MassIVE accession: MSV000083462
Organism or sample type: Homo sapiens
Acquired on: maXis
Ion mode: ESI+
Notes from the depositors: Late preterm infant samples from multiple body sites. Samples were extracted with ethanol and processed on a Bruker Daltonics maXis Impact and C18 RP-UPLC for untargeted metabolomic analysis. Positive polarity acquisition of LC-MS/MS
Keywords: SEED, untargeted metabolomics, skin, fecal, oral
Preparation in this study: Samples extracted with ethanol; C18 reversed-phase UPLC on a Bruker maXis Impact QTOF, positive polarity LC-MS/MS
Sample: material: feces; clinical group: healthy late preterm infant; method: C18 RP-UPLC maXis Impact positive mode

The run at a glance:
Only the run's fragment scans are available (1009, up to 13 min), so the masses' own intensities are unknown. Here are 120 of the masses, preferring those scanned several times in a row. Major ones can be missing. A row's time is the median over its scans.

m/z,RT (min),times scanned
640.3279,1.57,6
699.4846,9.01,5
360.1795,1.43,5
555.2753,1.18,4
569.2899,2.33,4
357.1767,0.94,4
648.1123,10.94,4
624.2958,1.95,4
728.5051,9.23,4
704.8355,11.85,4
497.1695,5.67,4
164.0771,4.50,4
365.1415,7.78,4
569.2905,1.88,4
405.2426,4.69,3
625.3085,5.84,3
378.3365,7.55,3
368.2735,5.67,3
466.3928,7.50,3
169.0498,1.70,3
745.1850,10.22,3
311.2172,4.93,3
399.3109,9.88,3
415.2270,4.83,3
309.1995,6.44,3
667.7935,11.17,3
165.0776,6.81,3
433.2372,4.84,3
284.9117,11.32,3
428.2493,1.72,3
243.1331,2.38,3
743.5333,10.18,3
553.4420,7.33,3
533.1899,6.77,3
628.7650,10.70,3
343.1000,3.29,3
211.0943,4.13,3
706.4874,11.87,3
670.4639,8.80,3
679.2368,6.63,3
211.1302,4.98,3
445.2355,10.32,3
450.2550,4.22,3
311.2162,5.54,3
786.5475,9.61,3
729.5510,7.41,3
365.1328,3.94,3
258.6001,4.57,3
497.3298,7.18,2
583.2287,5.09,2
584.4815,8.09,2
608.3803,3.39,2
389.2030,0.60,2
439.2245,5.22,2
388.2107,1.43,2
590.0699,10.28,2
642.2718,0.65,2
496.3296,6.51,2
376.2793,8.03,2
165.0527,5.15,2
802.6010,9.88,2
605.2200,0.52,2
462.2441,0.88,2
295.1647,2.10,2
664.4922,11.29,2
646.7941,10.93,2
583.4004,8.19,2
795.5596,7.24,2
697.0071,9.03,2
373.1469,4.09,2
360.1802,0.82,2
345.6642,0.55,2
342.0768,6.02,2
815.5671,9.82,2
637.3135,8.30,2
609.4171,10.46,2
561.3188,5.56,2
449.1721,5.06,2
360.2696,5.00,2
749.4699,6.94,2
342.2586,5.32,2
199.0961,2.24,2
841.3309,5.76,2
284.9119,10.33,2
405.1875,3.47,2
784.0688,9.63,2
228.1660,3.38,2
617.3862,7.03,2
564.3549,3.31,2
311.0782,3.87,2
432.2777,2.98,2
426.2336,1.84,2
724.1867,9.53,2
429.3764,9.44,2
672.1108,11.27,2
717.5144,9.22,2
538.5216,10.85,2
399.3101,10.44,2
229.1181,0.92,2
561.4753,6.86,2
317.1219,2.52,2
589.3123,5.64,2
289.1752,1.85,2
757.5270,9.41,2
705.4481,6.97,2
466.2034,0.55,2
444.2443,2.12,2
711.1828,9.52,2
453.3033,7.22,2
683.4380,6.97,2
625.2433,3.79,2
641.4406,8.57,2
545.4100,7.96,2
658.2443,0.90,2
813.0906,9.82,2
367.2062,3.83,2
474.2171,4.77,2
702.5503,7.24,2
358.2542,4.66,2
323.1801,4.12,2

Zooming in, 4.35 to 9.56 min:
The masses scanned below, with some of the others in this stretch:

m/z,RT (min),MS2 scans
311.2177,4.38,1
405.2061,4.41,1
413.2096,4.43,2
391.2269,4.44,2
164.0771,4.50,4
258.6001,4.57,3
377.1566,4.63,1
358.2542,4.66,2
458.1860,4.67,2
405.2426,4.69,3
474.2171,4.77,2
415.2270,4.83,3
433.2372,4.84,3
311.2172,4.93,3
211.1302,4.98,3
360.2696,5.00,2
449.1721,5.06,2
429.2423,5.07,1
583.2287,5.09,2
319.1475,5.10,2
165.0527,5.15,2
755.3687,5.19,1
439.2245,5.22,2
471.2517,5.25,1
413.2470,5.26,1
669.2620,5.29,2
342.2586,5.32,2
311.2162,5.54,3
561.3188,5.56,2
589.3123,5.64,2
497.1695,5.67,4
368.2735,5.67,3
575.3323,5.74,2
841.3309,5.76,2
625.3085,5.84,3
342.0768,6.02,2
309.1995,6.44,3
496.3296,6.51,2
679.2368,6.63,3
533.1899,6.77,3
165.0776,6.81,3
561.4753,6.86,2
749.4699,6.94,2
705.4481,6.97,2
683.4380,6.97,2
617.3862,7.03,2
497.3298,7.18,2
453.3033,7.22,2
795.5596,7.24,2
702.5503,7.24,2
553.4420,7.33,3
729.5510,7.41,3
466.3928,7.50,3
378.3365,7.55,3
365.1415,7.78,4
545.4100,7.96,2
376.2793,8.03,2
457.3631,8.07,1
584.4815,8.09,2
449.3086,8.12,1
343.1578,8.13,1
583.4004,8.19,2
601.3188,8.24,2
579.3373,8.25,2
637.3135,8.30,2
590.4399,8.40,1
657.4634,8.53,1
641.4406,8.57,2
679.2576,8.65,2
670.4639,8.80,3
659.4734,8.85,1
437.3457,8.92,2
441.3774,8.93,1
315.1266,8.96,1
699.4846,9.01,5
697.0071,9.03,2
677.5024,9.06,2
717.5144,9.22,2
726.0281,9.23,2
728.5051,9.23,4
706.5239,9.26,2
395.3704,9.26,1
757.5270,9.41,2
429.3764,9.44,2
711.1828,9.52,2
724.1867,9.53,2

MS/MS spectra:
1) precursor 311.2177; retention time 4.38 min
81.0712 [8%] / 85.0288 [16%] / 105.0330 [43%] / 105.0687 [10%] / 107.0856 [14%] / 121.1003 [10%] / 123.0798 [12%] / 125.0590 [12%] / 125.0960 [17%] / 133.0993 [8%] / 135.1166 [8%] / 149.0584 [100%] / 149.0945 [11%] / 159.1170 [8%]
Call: Ion formula probably C18H31O4+. Estimated probability 0.52.
Fragment ions: 81.0712 C6H9+; 85.0288 C4H5O2+; 105.0330 C7H5O+; 105.0687 C8H9+; 107.0856 C8H11+; 121.1003 C9H13+; 123.0798 C8H11O+; 125.0590 C7H9O2+; 125.0960 C8H13O+; 135.1166 C10H15+; 149.0584 C9H9O2+; 159.1170 C12H15+

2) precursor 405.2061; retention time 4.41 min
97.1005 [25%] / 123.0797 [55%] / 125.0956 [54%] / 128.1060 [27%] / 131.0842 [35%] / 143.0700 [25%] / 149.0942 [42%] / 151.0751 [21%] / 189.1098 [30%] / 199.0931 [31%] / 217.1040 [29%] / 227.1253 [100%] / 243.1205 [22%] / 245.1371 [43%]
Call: Fragments with one fitting formula: 97.1005 C7H13+. No formula scored well. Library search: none.

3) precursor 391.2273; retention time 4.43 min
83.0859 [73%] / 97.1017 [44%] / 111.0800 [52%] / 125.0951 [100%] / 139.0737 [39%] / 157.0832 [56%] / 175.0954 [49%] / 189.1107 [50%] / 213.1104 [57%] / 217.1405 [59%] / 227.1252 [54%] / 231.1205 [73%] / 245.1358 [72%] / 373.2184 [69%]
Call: Likely Lubiprostone, CCCCC(F)(F)C1(O)CCC2C(CC(=O)C2CCCCCCC(=O)O)O1 or a close isomer (C20H32F2O5, [M+H]+). A better scan would help confirm this. Estimated probability 0.81.
Chance of each structure for C20H32F2O5 [M+H]+: Lubiprostone, CCCCC(F)(F)C1(O)CCC2C(CC(=O)C2CCCCCCC(=O)O)O1: 0.11; something else: 0.89
Fragment ions: 83.0859 C6H11+; 97.1017 C7H13+; 111.0800 C7H11O+; 125.0951 C8H13O+; 157.0832 C9H11F2+; 217.1405 C12H19F2O+; 227.1252 C13H17F2O+; 231.1205 C12H17F2O2+; 245.1358 C13H19F2O2+; 373.2184 C20H31F2O4+

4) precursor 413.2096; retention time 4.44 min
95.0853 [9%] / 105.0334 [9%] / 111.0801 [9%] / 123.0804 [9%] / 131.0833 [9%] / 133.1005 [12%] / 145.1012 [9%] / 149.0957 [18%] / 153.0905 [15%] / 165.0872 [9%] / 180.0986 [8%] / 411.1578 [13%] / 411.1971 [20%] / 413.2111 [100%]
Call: Elutes with scan 3, and the two masses fit one molecule, C20H32F2O5, as [M+H]+ there and [M+Na]+ here. Going by this scan only: Ion formula probably C20H33N2O5S+. A better scan would help confirm this. Estimated probability 0.73.
Fragment ions: 95.0853 C7H11+; 105.0334 C7H5O+; 111.0801 C7H11O+; 123.0804 C8H11O+; 131.0833 C5H11N2O2+; 133.1005 C10H13+; 145.1012 C11H13+; 149.0957 C10H13O+; 153.0905 C9H13O2+; 165.0872 C5H13N2O4+; 413.2111 C20H33N2O5S+ (precursor)

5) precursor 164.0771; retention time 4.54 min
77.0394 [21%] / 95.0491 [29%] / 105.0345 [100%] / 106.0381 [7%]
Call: Ion formula C10H11O2+; adduct and structure open. What was isolated is the M+1 isotope of that ion. Estimated probability 0.93.

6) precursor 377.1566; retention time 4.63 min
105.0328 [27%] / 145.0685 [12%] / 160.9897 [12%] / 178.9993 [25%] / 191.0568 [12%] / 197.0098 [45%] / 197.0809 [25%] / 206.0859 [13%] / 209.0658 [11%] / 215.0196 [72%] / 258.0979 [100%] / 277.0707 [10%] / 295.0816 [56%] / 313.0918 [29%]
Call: Tentative formulas, best first: C15H25N2O9+ 0.33; C16H29N2O4S2+ 0.08. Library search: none.

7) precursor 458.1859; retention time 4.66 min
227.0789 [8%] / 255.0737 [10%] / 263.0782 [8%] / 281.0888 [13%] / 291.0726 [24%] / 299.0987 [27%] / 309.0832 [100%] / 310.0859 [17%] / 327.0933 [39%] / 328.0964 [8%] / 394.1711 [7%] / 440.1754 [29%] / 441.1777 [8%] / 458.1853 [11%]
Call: Losses from the precursor: H2O to 440.1754. Tentative formulas, best first: C24H28NO8+ 0.52. If right, neutral C24H27NO8, [M+H]+. Under C24H28NO8+: assigned product ions: 440.1754 C24H26NO7+, 394.1711 C23H24NO5+, 263.0782 C10H15O8+, 227.0789 C7H15O8+. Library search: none.

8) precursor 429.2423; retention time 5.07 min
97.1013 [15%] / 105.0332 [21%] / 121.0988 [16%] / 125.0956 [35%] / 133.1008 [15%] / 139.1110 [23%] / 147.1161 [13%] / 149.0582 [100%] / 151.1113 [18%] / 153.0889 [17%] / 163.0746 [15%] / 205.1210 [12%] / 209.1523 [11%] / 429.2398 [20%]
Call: Fragments with one fitting formula: 97.1013 C7H13+. Tentative formulas, best first: C21H37N2O5S+ 0.09. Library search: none.

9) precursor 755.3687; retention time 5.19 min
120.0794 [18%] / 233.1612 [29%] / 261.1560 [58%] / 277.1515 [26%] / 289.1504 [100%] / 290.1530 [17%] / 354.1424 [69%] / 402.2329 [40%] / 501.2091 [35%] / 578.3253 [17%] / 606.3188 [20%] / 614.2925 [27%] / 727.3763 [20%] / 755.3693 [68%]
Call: Losses from the precursor: CO to 727.3763. No formula scored well. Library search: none.

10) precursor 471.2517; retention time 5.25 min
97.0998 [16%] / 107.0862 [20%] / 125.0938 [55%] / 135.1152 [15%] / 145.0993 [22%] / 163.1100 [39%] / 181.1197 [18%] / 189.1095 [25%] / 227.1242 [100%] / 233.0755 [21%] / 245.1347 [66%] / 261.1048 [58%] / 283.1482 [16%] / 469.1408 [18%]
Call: Ion formula probably C26H40KO5+. This ion alone may not settle the call. Some main peaks are unassigned, so the spectrum may be mixed.

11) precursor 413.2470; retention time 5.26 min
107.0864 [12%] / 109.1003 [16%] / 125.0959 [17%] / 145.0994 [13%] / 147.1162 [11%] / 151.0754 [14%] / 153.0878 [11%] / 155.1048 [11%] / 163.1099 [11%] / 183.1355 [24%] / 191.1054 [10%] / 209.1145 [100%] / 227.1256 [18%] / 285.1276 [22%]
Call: Fragments with one fitting formula: 107.0864 C8H11+. No formula scored well. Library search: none.

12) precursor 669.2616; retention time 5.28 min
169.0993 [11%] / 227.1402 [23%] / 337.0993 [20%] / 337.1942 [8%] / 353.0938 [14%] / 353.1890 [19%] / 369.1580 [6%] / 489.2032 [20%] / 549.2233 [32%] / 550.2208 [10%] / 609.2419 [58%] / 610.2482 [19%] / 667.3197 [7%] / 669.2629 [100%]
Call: Losses from the precursor: C2H4O2 to 609.2419, C6H12O6 to 489.2032. No formula scored well. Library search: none.

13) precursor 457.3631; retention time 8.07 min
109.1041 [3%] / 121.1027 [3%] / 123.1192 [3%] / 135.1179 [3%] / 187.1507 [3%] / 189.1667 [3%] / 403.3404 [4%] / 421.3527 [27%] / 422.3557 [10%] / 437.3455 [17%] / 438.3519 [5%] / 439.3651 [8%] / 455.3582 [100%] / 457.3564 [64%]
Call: Ion formula probably C30H47O3+. What was isolated is the M+2 isotope of that ion. Estimated probability 0.78.

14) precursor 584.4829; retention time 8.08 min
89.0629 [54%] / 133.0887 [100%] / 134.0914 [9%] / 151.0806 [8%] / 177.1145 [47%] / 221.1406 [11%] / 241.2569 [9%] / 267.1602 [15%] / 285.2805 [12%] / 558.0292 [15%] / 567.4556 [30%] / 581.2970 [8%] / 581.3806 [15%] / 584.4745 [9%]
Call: Losses from the precursor: NH3 to 567.4556. No formula scored well. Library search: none.

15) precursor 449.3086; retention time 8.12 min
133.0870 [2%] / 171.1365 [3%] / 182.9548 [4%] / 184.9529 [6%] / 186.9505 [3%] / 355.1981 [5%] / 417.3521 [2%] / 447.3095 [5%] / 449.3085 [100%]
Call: Ion formula C28H42NaO3+; adduct and structure open. This ion alone may not settle the call.

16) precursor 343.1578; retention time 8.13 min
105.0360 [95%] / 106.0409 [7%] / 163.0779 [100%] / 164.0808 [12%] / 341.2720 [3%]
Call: Ion formula probably C20H23O5+. A better scan would help confirm this. Some main peaks are unassigned, so the spectrum may be mixed.

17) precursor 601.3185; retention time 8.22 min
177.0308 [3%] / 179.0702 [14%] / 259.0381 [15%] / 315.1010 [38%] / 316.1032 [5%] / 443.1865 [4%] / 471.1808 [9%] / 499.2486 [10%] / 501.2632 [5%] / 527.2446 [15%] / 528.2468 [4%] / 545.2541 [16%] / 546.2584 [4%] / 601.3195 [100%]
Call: C28H51NaO10P+; most likely C28H51O10P as [M+Na]+. No structure assigned. A better scan would help confirm this. Estimated probability 0.74.
Fragment ions: 471.1808 C20H33NaO9P+; 527.2446 C24H41NaO9P+; 545.2541 C24H43NaO10P+; 601.3195 C28H51NaO10P+ (precursor)

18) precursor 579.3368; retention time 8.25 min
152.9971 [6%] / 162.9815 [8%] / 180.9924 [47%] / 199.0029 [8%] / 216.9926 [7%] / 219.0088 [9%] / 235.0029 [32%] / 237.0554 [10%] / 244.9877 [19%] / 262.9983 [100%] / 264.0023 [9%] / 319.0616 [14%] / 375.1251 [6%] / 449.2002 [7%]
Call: Comes out with scan 17, and the two masses fit one molecule, C28H51O10P, as [M+Na]+ there and [M+H]+ here. So this ion is probably C28H52O10P+.

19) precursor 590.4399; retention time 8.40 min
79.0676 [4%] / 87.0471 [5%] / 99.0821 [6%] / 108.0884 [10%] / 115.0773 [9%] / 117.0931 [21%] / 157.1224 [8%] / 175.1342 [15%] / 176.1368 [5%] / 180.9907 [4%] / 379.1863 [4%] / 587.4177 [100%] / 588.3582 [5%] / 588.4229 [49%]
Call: Fragments with one fitting formula: 117.0931 C6H13O2+, 115.0773 C6H11O2+. No formula scored well. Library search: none.

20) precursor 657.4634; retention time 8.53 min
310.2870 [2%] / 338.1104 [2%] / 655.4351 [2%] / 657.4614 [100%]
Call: Ion formula probably C34H66NaO10+. A better scan would help confirm this.

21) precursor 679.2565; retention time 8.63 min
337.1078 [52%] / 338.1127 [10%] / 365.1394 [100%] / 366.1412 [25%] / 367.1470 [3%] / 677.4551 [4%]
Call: Tentative formulas, best first: C31H44NaO15+ 0.13. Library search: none.

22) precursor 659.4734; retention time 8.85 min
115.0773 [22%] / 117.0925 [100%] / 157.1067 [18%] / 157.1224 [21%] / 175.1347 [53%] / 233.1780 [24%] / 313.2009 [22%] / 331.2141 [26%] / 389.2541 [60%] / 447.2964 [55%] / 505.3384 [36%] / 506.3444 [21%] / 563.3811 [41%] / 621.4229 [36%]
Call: Tentative formulas, best first: C36H67O10+ 0.32. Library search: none.

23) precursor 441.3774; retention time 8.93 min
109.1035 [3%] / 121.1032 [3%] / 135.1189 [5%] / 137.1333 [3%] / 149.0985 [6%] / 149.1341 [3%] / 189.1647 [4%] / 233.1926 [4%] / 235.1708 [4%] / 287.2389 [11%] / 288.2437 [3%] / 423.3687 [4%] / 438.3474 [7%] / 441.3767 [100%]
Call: Ion formula probably C30H49O2+. A better scan would help confirm this. Estimated probability 0.78.
Chance of each structure for C30H48O2 [M+H]+: 11-oxo-alpha-amyrin, CC1CCC2(C)CCC3(C)C(=CC(=O)C4C5(C)CCC(O)C(C)(C)C5CCC43C)C2C1C: 0.11; 11-oxo-beta-amyrin, CC1(C)CCC2(C)CCC3(C)C(=CC(=O)C4C5(C)CCC(O)C(C)(C)C5CCC43C)C2C1: 0.09; something else: 0.80
Fragment ions: 109.1035 C8H13+; 121.1032 C9H13+; 135.1189 C10H15+; 137.1333 C10H17+; 149.0985 C10H13O+; 149.1341 C11H17+; 189.1647 C14H21+; 233.1926 C16H25O+; 235.1708 C15H23O2+; 287.2389 C20H31O+; 423.3687 C30H47O+; 441.3767 C30H49O2+ (precursor)

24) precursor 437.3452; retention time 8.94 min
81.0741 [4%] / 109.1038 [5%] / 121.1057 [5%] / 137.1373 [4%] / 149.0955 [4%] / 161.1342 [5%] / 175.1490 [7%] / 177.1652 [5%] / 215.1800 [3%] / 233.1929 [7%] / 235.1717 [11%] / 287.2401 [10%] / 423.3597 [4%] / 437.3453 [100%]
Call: Ion formula C30H45O2+; adduct and structure open. A better scan would help confirm this. Estimated probability 0.97.
Chance of each structure for C30H44O2 [M+H]+: CC1CCC2(C)CCC3(C)C(=CC(=O)C4C5(C)C=CC(=O)C(C)(C)C5CCC43C)C2C1C (in silico): 0.09; CC1(C)CCC2(C)CCC3(C)C(=CC(=O)C4C5(C)C=CC(=O)C(C)(C)C5CCC43C)C2C1 (in silico): 0.07; something else: 0.84
Fragment ions: 149.0955 C10H13O+; 161.1342 C12H17+; 175.1490 C13H19+; 177.1652 C13H21+; 215.1800 C16H23+; 233.1929 C16H25O+; 235.1717 C15H23O2+; 287.2401 C20H31O+; 437.3453 C30H45O2+ (precursor)

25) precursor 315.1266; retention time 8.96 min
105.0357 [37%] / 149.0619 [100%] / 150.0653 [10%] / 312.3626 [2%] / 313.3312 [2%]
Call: Likely Diethylene glycol dibenzoate, O=C(OCCOCCOC(=O)c1ccccc1)c1ccccc1 or a close isomer (C18H18O5, [M+H]+). Estimated probability 0.89.
Chance of each structure for C18H18O5 [M+H]+: Diethylene glycol dibenzoate, O=C(OCCOCCOC(=O)c1ccccc1)c1ccccc1: 0.45; something else: 0.55
Fragment ions: 105.0357 C7H5O+; 149.0619 C9H9O2+

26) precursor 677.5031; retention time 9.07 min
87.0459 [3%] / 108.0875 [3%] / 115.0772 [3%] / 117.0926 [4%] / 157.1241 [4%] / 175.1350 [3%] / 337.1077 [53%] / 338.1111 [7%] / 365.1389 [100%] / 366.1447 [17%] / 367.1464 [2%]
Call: Ion formula probably C37H70N2NaO7+. A better scan would help confirm this.

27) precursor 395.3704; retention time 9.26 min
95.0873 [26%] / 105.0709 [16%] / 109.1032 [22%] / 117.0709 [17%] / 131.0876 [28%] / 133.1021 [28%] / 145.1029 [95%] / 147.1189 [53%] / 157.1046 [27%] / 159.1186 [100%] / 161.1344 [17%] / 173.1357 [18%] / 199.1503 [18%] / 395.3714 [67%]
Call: C29H47+; most likely C29H50O2 as [M+H-2H2O]+. No structure assigned. Estimated probability 0.89. Likely class: Steroids and steroid derivatives.
Fragment ions: 95.0873 C7H11+; 105.0709 C8H9+; 109.1032 C8H13+; 117.0709 C9H9+; 131.0876 C10H11+; 133.1021 C10H13+; 145.1029 C11H13+; 147.1189 C11H15+; 159.1186 C12H15+; 161.1344 C12H17+; 199.1503 C15H19+; 395.3714 C29H47+ (precursor)

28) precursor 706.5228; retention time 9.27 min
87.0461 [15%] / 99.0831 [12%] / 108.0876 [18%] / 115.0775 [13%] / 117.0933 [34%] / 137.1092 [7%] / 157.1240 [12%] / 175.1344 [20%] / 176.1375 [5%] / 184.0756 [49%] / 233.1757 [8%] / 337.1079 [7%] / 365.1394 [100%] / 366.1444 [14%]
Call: Fragments with one fitting formula: 137.1092 C8H13N2+, 117.0933 C6H13O2+, 115.0775 C6H11O2+, 87.0461 C4H7O2+. No formula scored well. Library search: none.

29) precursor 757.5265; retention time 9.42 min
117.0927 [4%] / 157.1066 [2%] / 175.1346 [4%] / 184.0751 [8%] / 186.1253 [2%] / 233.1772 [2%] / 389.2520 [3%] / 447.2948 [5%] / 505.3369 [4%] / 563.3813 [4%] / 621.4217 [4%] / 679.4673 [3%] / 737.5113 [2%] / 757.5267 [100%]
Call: Ion formula probably C42H75N2NaO6P+. This ion alone may not settle the call. Estimated probability 0.88.
Fragment ions: 117.0927 C6H13O2+; 186.1253 C11H17NNa+; 757.5267 C42H75N2NaO6P+ (precursor)

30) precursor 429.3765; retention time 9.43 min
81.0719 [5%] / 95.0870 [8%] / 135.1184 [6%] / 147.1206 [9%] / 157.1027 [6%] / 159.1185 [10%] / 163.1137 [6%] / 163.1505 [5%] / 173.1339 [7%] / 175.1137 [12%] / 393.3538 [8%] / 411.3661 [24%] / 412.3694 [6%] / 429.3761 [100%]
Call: [M+H]+ of C29H48O2; a weak lead is CCC(CCC(C)C1CCC2C3C(=O)C=C4CC(O)CCC4(C)C3CCC12C)C(C)C or something close to it. Estimated probability 0.51. Likely class: Steroids and steroid derivatives.
Chance of each structure for C29H48O2 [M+H]+: CCC(CCC(C)C1CCC2C3C(=O)C=C4CC(O)CCC4(C)C3CCC12C)C(C)C: 0.35; CCC(CCC(C)C1CCC2C3C(C=O)=C4CC(O)CCC4(C)C3CCC12C)C(C)C: 0.07; Stigmastane-3,6-dione, CCC(CCC(C)C1CCC2C3CC(=O)C4CC(=O)CCC4(C)C3CCC12C)C(C)C: 0.05; something else: 0.53
Fragment ions: 81.0719 C6H9+; 95.0870 C7H11+; 135.1184 C10H15+; 157.1027 C12H13+; 159.1185 C12H15+; 163.1137 C11H15O+; 163.1505 C12H19+; 173.1339 C13H17+; 175.1137 C12H15O+; 393.3538 C29H45+; 411.3661 C29H47O+; 429.3761 C29H49O2+ (precursor)

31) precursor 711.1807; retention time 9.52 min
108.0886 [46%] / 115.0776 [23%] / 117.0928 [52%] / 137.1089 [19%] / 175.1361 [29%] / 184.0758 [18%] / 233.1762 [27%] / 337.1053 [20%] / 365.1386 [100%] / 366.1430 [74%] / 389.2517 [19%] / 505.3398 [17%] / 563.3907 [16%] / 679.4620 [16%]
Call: Fragments with one fitting formula: 137.1089 C8H13N2+, 115.0776 C6H11O2+. No formula scored well. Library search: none.

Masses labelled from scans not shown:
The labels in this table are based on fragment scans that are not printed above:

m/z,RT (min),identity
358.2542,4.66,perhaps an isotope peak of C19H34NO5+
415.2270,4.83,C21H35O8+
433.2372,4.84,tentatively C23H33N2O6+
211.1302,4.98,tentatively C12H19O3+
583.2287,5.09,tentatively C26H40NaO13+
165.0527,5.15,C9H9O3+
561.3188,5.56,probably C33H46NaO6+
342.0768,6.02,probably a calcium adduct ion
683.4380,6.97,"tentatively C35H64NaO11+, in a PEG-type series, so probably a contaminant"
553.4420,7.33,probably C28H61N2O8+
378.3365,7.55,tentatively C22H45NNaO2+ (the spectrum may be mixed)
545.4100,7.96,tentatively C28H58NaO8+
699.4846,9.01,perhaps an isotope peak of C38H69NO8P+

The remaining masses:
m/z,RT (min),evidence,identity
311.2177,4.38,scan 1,tentatively C18H31O4+
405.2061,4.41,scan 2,unknown
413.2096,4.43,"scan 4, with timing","tentatively C20H33N2O5S+, though it may just be [M+Na]+ of the molecule that gives 391.2269 (likely Lubiprostone or an isomer)"
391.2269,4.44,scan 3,"likely Lubiprostone or an isomer, C20H32F2O5 [M+H]+"
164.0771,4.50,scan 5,perhaps an isotope peak of C10H11O2+
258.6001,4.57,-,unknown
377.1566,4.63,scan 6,unknown
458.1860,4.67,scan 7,unknown
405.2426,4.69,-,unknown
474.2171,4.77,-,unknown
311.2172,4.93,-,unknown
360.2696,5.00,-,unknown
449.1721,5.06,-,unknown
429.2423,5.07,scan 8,unknown
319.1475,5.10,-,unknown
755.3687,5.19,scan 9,unknown
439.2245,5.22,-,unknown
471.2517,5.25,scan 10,tentatively C26H40KO5+ (the spectrum may be mixed)
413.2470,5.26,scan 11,unknown
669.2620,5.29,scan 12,unknown
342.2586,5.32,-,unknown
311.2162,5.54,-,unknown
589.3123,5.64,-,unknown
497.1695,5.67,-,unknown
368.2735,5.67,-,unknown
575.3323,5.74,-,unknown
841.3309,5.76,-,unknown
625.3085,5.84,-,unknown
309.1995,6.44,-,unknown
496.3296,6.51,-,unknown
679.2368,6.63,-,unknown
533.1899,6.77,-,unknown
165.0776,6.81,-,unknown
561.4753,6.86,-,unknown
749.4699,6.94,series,"likely a PEG-type polymer or detergent, in a series 44.026 Da apart in neutral mass"
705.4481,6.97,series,"likely a PEG-type polymer or detergent, in a series 44.026 Da apart in neutral mass"
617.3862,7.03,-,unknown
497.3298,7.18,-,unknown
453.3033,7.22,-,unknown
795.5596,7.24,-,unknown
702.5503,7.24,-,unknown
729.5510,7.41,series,"likely a PEG-type polymer or detergent, in a series 44.026 Da apart in neutral mass"
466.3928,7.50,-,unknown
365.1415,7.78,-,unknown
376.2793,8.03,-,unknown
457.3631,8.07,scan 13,perhaps an isotope peak of C30H47O3+
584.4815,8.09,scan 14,unknown
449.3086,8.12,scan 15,probably C28H42NaO3+
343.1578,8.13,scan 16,tentatively C20H23O5+ (the spectrum may be mixed)
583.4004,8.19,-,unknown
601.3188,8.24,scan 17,probably C28H51O10P [M+Na]+
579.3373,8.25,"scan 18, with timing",probably [M+H]+ of the molecule that gives 601.3188 (C28H51O10P)
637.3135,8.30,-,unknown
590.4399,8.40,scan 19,unknown
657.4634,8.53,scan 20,tentatively C34H66NaO10+
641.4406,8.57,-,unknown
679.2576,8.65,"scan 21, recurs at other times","unknown (perhaps background, or a peak's tail)"
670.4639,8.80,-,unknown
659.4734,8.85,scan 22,unknown
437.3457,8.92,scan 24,probably C30H45O2+
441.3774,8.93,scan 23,tentatively C30H49O2+
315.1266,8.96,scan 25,"likely Diethylene glycol dibenzoate or an isomer, C18H18O5 [M+H]+, usually a lab contaminant"
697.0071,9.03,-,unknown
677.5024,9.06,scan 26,tentatively C37H70N2NaO7+
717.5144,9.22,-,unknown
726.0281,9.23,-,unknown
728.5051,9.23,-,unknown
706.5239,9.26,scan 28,unknown
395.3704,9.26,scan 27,probably C29H50O2 [M+H-2H2O]+
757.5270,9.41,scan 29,tentatively C42H75N2NaO6P+
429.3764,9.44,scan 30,"tentatively CCC(CCC(C)C1CCC2C3C(=O)C=C4CC(O)CCC4(C)C3CCC12C)C(C)C or an isomer, C29H48O2 [M+H]+"
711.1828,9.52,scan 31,unknown
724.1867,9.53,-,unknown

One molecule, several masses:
- At 8.24 min, 2 masses probably come from one molecule, C28H51O10P: 601.3188 [M+Na]+ and 579.3373 [M+H]+.